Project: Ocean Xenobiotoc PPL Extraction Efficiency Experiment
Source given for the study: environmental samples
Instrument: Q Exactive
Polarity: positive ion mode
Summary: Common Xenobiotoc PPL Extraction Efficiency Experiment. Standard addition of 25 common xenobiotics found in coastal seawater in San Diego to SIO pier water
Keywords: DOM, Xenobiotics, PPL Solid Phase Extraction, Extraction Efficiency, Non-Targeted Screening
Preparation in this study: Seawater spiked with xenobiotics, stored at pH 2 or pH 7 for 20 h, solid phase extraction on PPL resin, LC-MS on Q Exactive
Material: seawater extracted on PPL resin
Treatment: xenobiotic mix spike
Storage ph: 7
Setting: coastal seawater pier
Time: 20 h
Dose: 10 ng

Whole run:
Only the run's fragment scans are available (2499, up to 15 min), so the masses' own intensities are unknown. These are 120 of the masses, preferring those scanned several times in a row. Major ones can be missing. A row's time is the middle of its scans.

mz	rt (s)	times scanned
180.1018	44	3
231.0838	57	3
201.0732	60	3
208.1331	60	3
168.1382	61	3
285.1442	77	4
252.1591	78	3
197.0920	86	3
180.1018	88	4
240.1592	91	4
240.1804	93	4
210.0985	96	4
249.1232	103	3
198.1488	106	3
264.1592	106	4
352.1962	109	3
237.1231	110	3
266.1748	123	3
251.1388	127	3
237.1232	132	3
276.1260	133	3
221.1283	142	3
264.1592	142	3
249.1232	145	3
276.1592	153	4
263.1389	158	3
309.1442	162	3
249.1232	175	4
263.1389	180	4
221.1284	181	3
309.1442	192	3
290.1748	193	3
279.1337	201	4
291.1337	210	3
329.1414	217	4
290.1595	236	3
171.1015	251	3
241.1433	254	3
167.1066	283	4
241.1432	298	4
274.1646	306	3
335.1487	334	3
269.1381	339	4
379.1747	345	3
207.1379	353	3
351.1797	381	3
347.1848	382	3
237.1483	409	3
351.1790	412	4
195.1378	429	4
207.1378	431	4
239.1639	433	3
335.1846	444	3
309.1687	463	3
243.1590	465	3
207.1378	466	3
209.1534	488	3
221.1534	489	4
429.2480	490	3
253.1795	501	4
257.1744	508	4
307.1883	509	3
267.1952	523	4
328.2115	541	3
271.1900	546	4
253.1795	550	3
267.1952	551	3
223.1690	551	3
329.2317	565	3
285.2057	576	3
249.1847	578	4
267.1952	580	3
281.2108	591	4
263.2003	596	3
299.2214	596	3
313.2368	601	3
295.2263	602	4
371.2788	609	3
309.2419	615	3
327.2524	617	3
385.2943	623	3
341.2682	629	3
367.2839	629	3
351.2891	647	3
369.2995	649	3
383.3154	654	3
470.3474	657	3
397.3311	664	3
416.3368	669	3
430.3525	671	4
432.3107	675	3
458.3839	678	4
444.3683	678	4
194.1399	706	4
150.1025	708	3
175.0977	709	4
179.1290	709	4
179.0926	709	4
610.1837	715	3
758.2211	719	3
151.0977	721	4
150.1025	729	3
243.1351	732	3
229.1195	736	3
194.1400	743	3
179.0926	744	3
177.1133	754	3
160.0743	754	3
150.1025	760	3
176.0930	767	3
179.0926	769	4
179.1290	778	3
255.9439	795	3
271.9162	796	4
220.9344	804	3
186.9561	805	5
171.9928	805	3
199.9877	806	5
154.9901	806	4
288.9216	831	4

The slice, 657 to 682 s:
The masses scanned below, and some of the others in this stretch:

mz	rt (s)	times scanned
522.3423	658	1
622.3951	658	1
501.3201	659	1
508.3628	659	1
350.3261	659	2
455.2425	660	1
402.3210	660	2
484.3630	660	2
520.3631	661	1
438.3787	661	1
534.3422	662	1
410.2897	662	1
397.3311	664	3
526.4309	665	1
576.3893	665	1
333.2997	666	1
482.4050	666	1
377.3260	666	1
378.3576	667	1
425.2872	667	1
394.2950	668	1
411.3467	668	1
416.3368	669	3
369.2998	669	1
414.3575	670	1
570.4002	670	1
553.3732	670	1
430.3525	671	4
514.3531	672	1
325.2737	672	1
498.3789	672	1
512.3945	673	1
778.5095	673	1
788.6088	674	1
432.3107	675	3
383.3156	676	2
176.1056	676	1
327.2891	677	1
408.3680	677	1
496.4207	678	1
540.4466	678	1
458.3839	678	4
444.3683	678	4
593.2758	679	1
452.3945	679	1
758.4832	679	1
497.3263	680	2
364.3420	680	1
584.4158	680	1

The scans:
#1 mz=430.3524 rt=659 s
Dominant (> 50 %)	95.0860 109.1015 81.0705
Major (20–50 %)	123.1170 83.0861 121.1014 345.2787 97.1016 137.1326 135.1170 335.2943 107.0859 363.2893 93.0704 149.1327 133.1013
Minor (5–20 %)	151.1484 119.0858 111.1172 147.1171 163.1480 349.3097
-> Likely formula C24H44O5 ([M+NH4]+, ion C24H48NO5+). Confidence 0.99.
Annotated peaks:
  363.2893 = C23H39O3+
  345.2787 = C23H37O2+
  335.2943 = C22H39O2+
  163.1480 = C12H19+
  151.1484 = C11H19+
  149.1327 = C11H17+
  147.1171 = C11H15+
  137.1326 = C10H17+
  135.1170 = C10H15+
  123.1170 = C9H15+
  119.0858 = C9H11+
  111.1172 = C8H15+
  109.1015 = C8H13+
  107.0859 = C8H11+
  97.1016 = C7H13+
  95.0860 = C7H11+
  93.0704 = C7H9+
  83.0861 = C6H11+
  81.0705 = C6H9+

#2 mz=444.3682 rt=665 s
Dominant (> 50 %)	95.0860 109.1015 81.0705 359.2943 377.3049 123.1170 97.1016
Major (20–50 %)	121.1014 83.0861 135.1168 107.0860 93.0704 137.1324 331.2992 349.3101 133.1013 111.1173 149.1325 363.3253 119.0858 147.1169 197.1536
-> Likely formula C25H46O5 ([M+NH4]+, ion C25H50NO5+). Confidence 0.98.
Annotated peaks:
  377.3049 = C24H41O3+
  359.2943 = C24H39O2+
  349.3101 = C23H41O2+
  331.2992 = C23H39O+
  197.1536 = C12H21O2+
  149.1325 = C11H17+
  147.1169 = C11H15+
  137.1324 = C10H17+
  135.1168 = C10H15+
  123.1170 = C9H15+
  119.0858 = C9H11+
  111.1173 = C8H15+
  109.1015 = C8H13+
  107.0860 = C8H11+
  97.1016 = C7H13+
  95.0860 = C7H11+
  93.0704 = C7H9+
  83.0861 = C6H11+
  81.0705 = C6H9+

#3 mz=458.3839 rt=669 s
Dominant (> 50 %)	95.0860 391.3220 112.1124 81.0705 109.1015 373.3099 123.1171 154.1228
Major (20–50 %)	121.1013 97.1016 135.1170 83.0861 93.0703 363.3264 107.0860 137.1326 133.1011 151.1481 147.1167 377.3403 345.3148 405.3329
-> Ion formula C26H52NO5+; adduct and structure open. Confidence 0.99. Class: Fatty Acyls.
Annotated peaks:
  391.3220 = C25H43O3+
  373.3099 = C25H41O2+
  363.3264 = C24H43O2+
  154.1228 = C9H16NO+
  151.1481 = C11H19+
  147.1167 = C11H15+
  137.1326 = C10H17+
  135.1170 = C10H15+
  123.1171 = C9H15+
  109.1015 = C8H13+
  107.0860 = C8H11+
  97.1016 = C7H13+
  95.0860 = C7H11+
  93.0703 = C7H9+
  83.0861 = C6H11+
  81.0705 = C6H9+

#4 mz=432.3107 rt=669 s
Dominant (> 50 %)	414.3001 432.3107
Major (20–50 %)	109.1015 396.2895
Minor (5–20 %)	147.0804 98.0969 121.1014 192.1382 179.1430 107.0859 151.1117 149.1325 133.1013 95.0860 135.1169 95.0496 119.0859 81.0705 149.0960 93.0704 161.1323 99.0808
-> Ion formula C26H42NO4+; adduct and structure open. Confidence 1.00.
Annotated peaks:
  432.3107 = C26H42NO4+ (precursor)
  414.3001 = C26H40NO3+ loss of H2O
  396.2895 = C26H38NO2+ loss of 2 H2O
  192.1382 = C12H18NO+
  179.1430 = C12H19O+
  161.1323 = C12H17+
  151.1117 = C10H15O+
  149.1325 = C11H17+
  149.0960 = C10H13O+
  147.0804 = C10H11O+
  135.1169 = C10H15+
  119.0859 = C9H11+
  109.1015 = C8H13+
  107.0859 = C8H11+
  99.0808 = C6H11O+
  98.0969 = C6H12N+
  95.0860 = C7H11+
  95.0496 = C6H7O+
  93.0704 = C7H9+
  81.0705 = C6H9+

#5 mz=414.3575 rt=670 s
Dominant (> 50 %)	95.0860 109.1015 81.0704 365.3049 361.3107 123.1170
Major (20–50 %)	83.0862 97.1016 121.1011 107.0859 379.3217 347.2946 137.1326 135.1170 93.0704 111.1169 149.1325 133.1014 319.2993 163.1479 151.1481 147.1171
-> Likely formula C24H44O4 ([M+NH4]+, ion C24H48NO4+). Confidence 0.96.
Annotated peaks:
  379.3217 = C24H43O3+ loss of H2O + NH3
  365.3049 = C23H41O3+
  361.3107 = C24H41O2+ loss of 2 H2O + NH3
  347.2946 = C23H39O2+
  319.2993 = C22H39O+
  163.1479 = C12H19+
  151.1481 = C11H19+
  149.1325 = C11H17+
  147.1171 = C11H15+
  137.1326 = C10H17+
  135.1170 = C10H15+
  123.1170 = C9H15+
  111.1169 = C8H15+
  109.1015 = C8H13+
  107.0859 = C8H11+
  97.1016 = C7H13+
  95.0860 = C7H11+
  93.0704 = C7H9+
  83.0862 = C6H11+
  81.0704 = C6H9+

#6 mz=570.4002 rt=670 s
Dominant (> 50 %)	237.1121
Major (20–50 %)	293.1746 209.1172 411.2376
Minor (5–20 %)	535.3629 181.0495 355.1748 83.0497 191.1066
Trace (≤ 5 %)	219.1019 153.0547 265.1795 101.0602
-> Likely formula C31H52O8 ([M+NH4]+, ion C31H56NO8+). Confidence 0.74.
Annotated peaks:
  535.3629 = C31H51O7+ loss of H2O + NH3
  411.2376 = C22H35O7+
  293.1746 = C17H25O4+
  237.1121 = C13H17O4+
  209.1172 = C12H17O3+
  191.1066 = C12H15O2+
  181.0495 = C9H9O4+
  83.0497 = C5H7O+

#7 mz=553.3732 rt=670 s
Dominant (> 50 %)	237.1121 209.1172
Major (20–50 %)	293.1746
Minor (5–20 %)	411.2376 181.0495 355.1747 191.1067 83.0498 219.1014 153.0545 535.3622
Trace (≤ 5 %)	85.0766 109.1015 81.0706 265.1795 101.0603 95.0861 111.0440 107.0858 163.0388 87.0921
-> Appears at about the same time as scan 6, and together they fit one molecule, C31H52O8, as [M+NH4]+ there and [M+H]+ here. So this ion is probably C31H53O8+.
Annotated peaks:
  411.2376 = C22H35O7+
  293.1746 = C17H25O4+
  237.1121 = C13H17O4+
  219.1014 = C13H15O3+
  209.1172 = C12H17O3+
  191.1067 = C12H15O2+
  181.0495 = C9H9O4+
  153.0545 = C8H9O3+
  83.0498 = C5H7O+

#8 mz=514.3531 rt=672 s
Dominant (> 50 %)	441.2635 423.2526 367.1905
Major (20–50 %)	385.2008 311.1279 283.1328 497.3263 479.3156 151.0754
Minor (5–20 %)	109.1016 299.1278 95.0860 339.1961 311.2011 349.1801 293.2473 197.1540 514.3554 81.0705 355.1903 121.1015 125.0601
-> Ion formula probably C31H48NO5+. Confidence 0.65.
Annotated peaks:
  514.3554 = C31H48NO5+ (precursor)
  497.3263 = C31H45O5+ loss of NH3
  479.3156 = C31H43O4+ loss of H2O + NH3
  441.2635 = C27H37O5+ loss of C4H11N
  385.2008 = C23H29O5+
  355.1903 = C22H27O4+
  339.1961 = C22H27O3+
  311.2011 = C21H27O2+
  299.1278 = C18H19O4+
  293.2473 = C19H33O2+
  283.1328 = C18H19O3+
  197.1540 = C12H21O2+
  151.0754 = C9H11O2+
  125.0601 = C7H9O2+
  109.1016 = C8H13+
  95.0860 = C7H11+
  81.0705 = C6H9+

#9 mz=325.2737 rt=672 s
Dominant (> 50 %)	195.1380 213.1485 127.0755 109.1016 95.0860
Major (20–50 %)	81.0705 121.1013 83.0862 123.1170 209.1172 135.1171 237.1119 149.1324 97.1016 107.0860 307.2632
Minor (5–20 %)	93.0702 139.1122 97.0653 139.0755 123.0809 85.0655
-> Ion formula probably C20H37O3+. Confidence 0.90.
Annotated peaks:
  307.2632 = C20H35O2+ loss of H2O
  213.1485 = C12H21O3+
  195.1380 = C12H19O2+
  149.1324 = C11H17+
  139.1122 = C9H15O+
  139.0755 = C8H11O2+
  135.1171 = C10H15+
  127.0755 = C7H11O2+
  123.1170 = C9H15+
  109.1016 = C8H13+
  107.0860 = C8H11+
  97.1016 = C7H13+
  97.0653 = C6H9O+
  95.0860 = C7H11+
  93.0702 = C7H9+
  85.0655 = C5H9O+
  83.0862 = C6H11+
  81.0705 = C6H9+

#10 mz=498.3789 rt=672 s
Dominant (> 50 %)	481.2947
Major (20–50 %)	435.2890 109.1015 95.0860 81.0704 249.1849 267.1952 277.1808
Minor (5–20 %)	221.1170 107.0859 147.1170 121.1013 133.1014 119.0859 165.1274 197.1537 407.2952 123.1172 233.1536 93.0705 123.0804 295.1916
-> Likely formula C28H48O6 ([M+NH4]+, ion C28H52NO6+). This scan alone may not settle the call. Confidence 0.88.
Annotated peaks:
  295.1916 = C17H27O4+
  267.1952 = C16H27O3+
  249.1849 = C16H25O2+
  233.1536 = C15H21O2+
  221.1170 = C13H17O3+
  197.1537 = C12H21O2+
  165.1274 = C11H17O+
  147.1170 = C11H15+
  123.1172 = C9H15+
  119.0859 = C9H11+
  109.1015 = C8H13+
  107.0859 = C8H11+
  95.0860 = C7H11+
  93.0705 = C7H9+
  81.0704 = C6H9+

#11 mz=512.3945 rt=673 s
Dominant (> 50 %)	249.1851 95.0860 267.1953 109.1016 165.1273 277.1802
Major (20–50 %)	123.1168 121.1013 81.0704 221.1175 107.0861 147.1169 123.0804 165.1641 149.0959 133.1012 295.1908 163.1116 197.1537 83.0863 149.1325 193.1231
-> Likely formula C29H50O6 ([M+NH4]+, ion C29H54NO6+). Confidence 0.96.
Annotated peaks:
  295.1908 = C17H27O4+
  277.1802 = C17H25O3+
  267.1953 = C16H27O3+
  249.1851 = C16H25O2+
  221.1175 = C13H17O3+
  197.1537 = C12H21O2+
  193.1231 = C12H17O2+
  165.1641 = C12H21+
  165.1273 = C11H17O+
  163.1116 = C11H15O+
  149.1325 = C11H17+
  149.0959 = C10H13O+
  147.1169 = C11H15+
  123.1168 = C9H15+
  109.1016 = C8H13+
  107.0861 = C8H11+
  95.0860 = C7H11+
  83.0863 = C6H11+
  81.0704 = C6H9+

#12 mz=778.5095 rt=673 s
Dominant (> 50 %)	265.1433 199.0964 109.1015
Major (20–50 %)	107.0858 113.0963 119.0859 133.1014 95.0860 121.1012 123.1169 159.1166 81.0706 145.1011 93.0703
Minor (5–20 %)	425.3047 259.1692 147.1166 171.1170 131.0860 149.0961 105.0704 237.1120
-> Likely formula C43H68O11 ([M+NH4]+, ion C43H72NO11+). Confidence 0.85.
Annotated peaks:
  425.3047 = C28H41O3+
  265.1433 = C15H21O4+
  259.1692 = C17H23O2+
  237.1120 = C13H17O4+
  199.0964 = C10H15O4+
  171.1170 = C13H15+
  159.1166 = C12H15+
  149.0961 = C10H13O+
  147.1166 = C11H15+
  145.1011 = C11H13+
  131.0860 = C10H11+
  123.1169 = C9H15+
  119.0859 = C9H11+
  113.0963 = C7H13O+
  109.1015 = C8H13+
  107.0858 = C8H11+
  105.0704 = C8H9+
  95.0860 = C7H11+
  93.0703 = C7H9+
  81.0706 = C6H9+

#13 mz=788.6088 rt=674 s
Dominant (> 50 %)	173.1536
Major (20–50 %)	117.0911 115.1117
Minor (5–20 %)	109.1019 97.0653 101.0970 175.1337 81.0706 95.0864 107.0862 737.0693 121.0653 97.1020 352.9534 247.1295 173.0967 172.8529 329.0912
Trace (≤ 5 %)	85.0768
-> Likely formula C40H82O13 ([M+NH4]+, ion C40H86NO13+). Confidence 0.84.
Annotated peaks:
  175.1337 = C9H19O3+
  173.1536 = C10H21O2+
  173.0967 = C12H13O+
  121.0653 = C8H9O+
  117.0911 = C6H13O2+
  115.1117 = C7H15O+
  109.1019 = C8H13+
  107.0862 = C8H11+
  101.0970 = C6H13O+
  97.1020 = C7H13+
  97.0653 = C6H9O+
  95.0864 = C7H11+
  81.0706 = C6H9+
Ranked candidates for C40H82O13 [M+NH4]+:
  CCCCOCC(C)OCC(C)OCC(C)OCC(C)OCC(C)OCC(C)OCC(C)OCC(C)OCC(C)OCC(C)OCC(C)OCC(C)O: 49%
  CCCCOC(C)COC(C)COC(C)COC(C)COC(C)COC(C)COC(C)COC(C)COC(C)COC(C)COC(C)COC(C)CO: 15%
  none of these: 36%

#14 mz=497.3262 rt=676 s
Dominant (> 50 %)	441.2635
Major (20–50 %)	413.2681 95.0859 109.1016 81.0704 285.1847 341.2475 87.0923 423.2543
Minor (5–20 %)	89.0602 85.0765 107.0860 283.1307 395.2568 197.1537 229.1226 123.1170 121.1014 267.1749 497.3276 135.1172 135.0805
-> Ion formula probably C31H45O5+. This scan alone may not settle the call. Confidence 0.87.
Annotated peaks:
  497.3276 = C31H45O5+ (precursor)
  441.2635 = C27H37O5+ loss of C4H8
  423.2543 = C27H35O4+ loss of C4H10O
  341.2475 = C23H33O2+
  285.1847 = C19H25O2+
  267.1749 = C19H23O+
  229.1226 = C15H17O2+
  197.1537 = C12H21O2+
  135.1172 = C10H15+
  135.0805 = C9H11O+
  123.1170 = C9H15+
  109.1016 = C8H13+
  107.0860 = C8H11+
  95.0859 = C7H11+
  81.0704 = C6H9+

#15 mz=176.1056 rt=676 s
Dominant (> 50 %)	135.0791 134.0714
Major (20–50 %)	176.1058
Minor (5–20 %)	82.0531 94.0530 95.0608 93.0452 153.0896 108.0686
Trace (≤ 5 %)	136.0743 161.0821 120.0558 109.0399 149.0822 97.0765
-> By mass alone: 134.0714 C7H8N3+.

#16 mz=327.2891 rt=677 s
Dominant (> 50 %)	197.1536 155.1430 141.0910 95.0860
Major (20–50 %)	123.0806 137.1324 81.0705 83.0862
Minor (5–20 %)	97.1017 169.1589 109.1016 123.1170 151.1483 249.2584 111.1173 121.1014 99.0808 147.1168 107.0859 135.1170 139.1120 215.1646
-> Ion formula probably C20H39O3+. Confidence 0.89.
Annotated peaks:
  249.2584 = C18H33+ loss of C2H6O3
  215.1646 = C12H23O3+
  197.1536 = C12H21O2+
  169.1589 = C11H21O+
  155.1430 = C10H19O+
  151.1483 = C11H19+
  147.1168 = C11H15+
  141.0910 = C8H13O2+
  139.1120 = C9H15O+
  137.1324 = C10H17+
  135.1170 = C10H15+
  123.1170 = C9H15+
  111.1173 = C8H15+
  109.1016 = C8H13+
  107.0859 = C8H11+
  99.0808 = C6H11O+
  97.1017 = C7H13+
  95.0860 = C7H11+
  83.0862 = C6H11+
  81.0705 = C6H9+

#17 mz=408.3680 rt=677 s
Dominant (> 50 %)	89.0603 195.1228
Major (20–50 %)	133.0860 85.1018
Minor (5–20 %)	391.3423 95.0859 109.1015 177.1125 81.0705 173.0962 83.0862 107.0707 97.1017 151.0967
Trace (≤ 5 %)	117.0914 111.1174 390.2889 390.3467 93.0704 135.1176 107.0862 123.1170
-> [M+NH4]+ of C22H46O5; a weak lead is 2-[2-[2-(2-tetradecoxyethoxy)ethoxy]ethoxy]ethanol, CCCCCCCCCCCCCCOCCOCCOCCOCCO or something close to it. Confidence 0.66.
Annotated peaks:
  391.3423 = C22H47O5+ loss of NH3
  195.1228 = C8H19O5+
  151.0967 = C6H15O4+
  117.0914 = C6H13O2+
  111.1174 = C8H15+
  109.1015 = C8H13+
  107.0707 = C4H11O3+
  97.1017 = C7H13+
  95.0859 = C7H11+
  85.1018 = C6H13+
  83.0862 = C6H11+
  81.0705 = C6H9+

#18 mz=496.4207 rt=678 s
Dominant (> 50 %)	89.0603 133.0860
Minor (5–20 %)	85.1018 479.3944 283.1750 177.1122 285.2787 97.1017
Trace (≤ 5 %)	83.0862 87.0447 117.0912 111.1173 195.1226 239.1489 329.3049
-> [M+NH4]+ of C26H54O7; a weak lead is 3,6,9,12,15,18-Hexaoxadotriacontan-1-ol, CCCCCCCCCCCCCCOCCOCCOCCOCCOCCOCCO or something close to it. Confidence 0.59.
Annotated peaks:
  479.3944 = C26H55O7+ loss of NH3
  283.1750 = C12H27O7+
  97.1017 = C7H13+
  85.1018 = C6H13+

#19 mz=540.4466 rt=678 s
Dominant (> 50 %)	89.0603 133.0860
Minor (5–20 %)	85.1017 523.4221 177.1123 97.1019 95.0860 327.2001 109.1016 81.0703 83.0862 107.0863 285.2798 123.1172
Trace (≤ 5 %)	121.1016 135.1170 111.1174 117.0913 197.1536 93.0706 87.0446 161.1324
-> Likely formula C28H58O8 ([M+NH4]+, ion C28H62NO8+). Confidence 0.94.
Annotated peaks:
  523.4221 = C28H59O8+ loss of NH3
  285.2798 = C18H37O2+
  197.1536 = C12H21O2+
  135.1170 = C10H15+
  123.1172 = C9H15+
  117.0913 = C6H13O2+
  111.1174 = C8H15+
  109.1016 = C8H13+
  107.0863 = C8H11+
  97.1019 = C7H13+
  95.0860 = C7H11+
  93.0706 = C7H9+
  85.1017 = C6H13+
  83.0862 = C6H11+
  81.0703 = C6H9+
Ranked candidates for C28H58O8 [M+NH4]+:
  CCCCCCCCCCCCCCOCCOCCOCCOCCOCCOCCOCCO: 52%
  none of these: 48%

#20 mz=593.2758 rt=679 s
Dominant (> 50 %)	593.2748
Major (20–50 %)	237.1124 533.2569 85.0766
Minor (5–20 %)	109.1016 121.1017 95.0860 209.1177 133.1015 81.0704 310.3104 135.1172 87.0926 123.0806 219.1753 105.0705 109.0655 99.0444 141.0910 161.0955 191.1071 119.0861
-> Candidate ion formulas, none certain: C22H45N2O16+ 0.29. Precursor loses C2H4O2 to 533.2569. By mass alone: 141.0910 C8H13O2+, 135.1172 C10H15+, 119.0861 C9H11+, 109.1016 C8H13+, 109.0655 C7H9O+, 105.0705 C8H9+, 99.0444 C5H7O2+, 95.0860 C7H11+, 85.0766 C4H9N2+, 81.0704 C6H9+.

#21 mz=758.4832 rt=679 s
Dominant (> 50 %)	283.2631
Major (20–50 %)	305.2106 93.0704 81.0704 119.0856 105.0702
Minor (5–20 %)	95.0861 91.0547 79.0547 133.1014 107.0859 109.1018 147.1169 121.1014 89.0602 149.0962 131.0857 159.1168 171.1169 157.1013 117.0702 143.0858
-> By mass alone: 171.1169 C13H15+, 159.1168 C12H15+, 157.1013 C12H13+, 149.0962 C10H13O+, 147.1169 C11H15+, 143.0858 C11H11+, 131.0857 C10H11+, 119.0856 C9H11+, 117.0702 C9H9+, 109.1018 C8H13+, 107.0859 C8H11+, 105.0702 C8H9+, 95.0861 C7H11+, 93.0704 C7H9+, 91.0547 C7H7+, 89.0602 C4H9O2+, 81.0704 C6H9+, 79.0547 C6H7+. Often a marker: 91.0547 (benzyl or tropylium); isomers are possible.

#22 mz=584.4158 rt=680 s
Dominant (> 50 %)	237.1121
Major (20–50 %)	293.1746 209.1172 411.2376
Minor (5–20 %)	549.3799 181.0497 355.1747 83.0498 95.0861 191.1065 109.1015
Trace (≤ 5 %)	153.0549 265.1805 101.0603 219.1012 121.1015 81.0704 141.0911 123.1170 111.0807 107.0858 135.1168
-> Likely formula C32H54O8 ([M+NH4]+, ion C32H58NO8+). Confidence 0.83.
Annotated peaks:
  549.3799 = C32H53O7+ loss of H2O + NH3
  411.2376 = C22H35O7+
  293.1746 = C17H25O4+
  265.1805 = C16H25O3+
  237.1121 = C13H17O4+
  209.1172 = C12H17O3+
  191.1065 = C12H15O2+
  181.0497 = C9H9O4+
  153.0549 = C8H9O3+
  109.1015 = C8H13+
  95.0861 = C7H11+
  83.0498 = C5H7O+

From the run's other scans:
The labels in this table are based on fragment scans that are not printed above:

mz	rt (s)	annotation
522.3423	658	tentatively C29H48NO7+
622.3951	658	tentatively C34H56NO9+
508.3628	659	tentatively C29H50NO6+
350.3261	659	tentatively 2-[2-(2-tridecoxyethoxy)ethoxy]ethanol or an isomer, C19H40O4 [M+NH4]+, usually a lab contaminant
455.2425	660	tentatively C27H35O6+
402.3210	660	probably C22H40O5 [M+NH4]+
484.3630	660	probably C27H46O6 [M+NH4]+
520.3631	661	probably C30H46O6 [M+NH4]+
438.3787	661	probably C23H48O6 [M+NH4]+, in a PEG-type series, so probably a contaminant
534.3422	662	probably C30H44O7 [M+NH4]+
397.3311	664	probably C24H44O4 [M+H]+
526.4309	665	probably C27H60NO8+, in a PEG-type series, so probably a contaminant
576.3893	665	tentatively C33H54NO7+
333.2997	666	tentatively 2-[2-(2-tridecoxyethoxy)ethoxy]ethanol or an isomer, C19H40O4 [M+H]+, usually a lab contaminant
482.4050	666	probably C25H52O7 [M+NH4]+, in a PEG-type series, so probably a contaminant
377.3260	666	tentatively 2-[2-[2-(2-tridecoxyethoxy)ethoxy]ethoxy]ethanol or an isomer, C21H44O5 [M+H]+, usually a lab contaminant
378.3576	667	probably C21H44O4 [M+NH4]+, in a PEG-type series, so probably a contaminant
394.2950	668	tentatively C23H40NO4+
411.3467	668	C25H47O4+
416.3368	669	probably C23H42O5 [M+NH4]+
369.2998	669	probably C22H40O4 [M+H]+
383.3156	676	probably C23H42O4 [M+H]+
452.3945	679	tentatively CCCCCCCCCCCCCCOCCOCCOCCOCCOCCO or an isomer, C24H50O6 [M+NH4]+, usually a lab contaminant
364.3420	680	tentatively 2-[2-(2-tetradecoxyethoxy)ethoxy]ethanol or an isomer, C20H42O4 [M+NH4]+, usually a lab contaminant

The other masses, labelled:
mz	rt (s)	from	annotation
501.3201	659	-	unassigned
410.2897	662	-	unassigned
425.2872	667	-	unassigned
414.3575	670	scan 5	probably C24H44O4 [M+NH4]+
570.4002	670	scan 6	probably C31H52O8 [M+NH4]+
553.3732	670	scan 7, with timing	probably [M+H]+ of the molecule that gives 570.4002 (C31H52O8)
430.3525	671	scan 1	probably C24H44O5 [M+NH4]+
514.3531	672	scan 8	tentatively C31H48NO5+
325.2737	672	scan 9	tentatively C20H37O3+
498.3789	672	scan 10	probably C28H48O6 [M+NH4]+
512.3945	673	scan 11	probably C29H50O6 [M+NH4]+
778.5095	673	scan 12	probably C43H68O11 [M+NH4]+
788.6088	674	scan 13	probably C40H82O13 [M+NH4]+
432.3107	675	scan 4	C26H42NO4+
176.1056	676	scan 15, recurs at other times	unassigned (perhaps background, or a peak's tail)
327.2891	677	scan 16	tentatively C20H39O3+
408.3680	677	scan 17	tentatively 2-[2-[2-(2-tetradecoxyethoxy)ethoxy]ethoxy]ethanol or an isomer, C22H46O5 [M+NH4]+, usually a lab contaminant
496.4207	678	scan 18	tentatively 3,6,9,12,15,18-Hexaoxadotriacontan-1-ol or an isomer, C26H54O7 [M+NH4]+, usually a lab contaminant
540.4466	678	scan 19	probably C28H58O8 [M+NH4]+, in a PEG-type series, so probably a contaminant
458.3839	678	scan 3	C26H52NO5+
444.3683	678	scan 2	probably C25H46O5 [M+NH4]+
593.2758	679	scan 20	unassigned
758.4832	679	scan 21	unassigned
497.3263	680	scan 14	tentatively C31H45O5+
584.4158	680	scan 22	probably C32H54O8 [M+NH4]+

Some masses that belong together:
- At 670 s, 2 masses probably come from one molecule, C31H52O8: 570.4002 [M+NH4]+ and 553.3732 [M+H]+.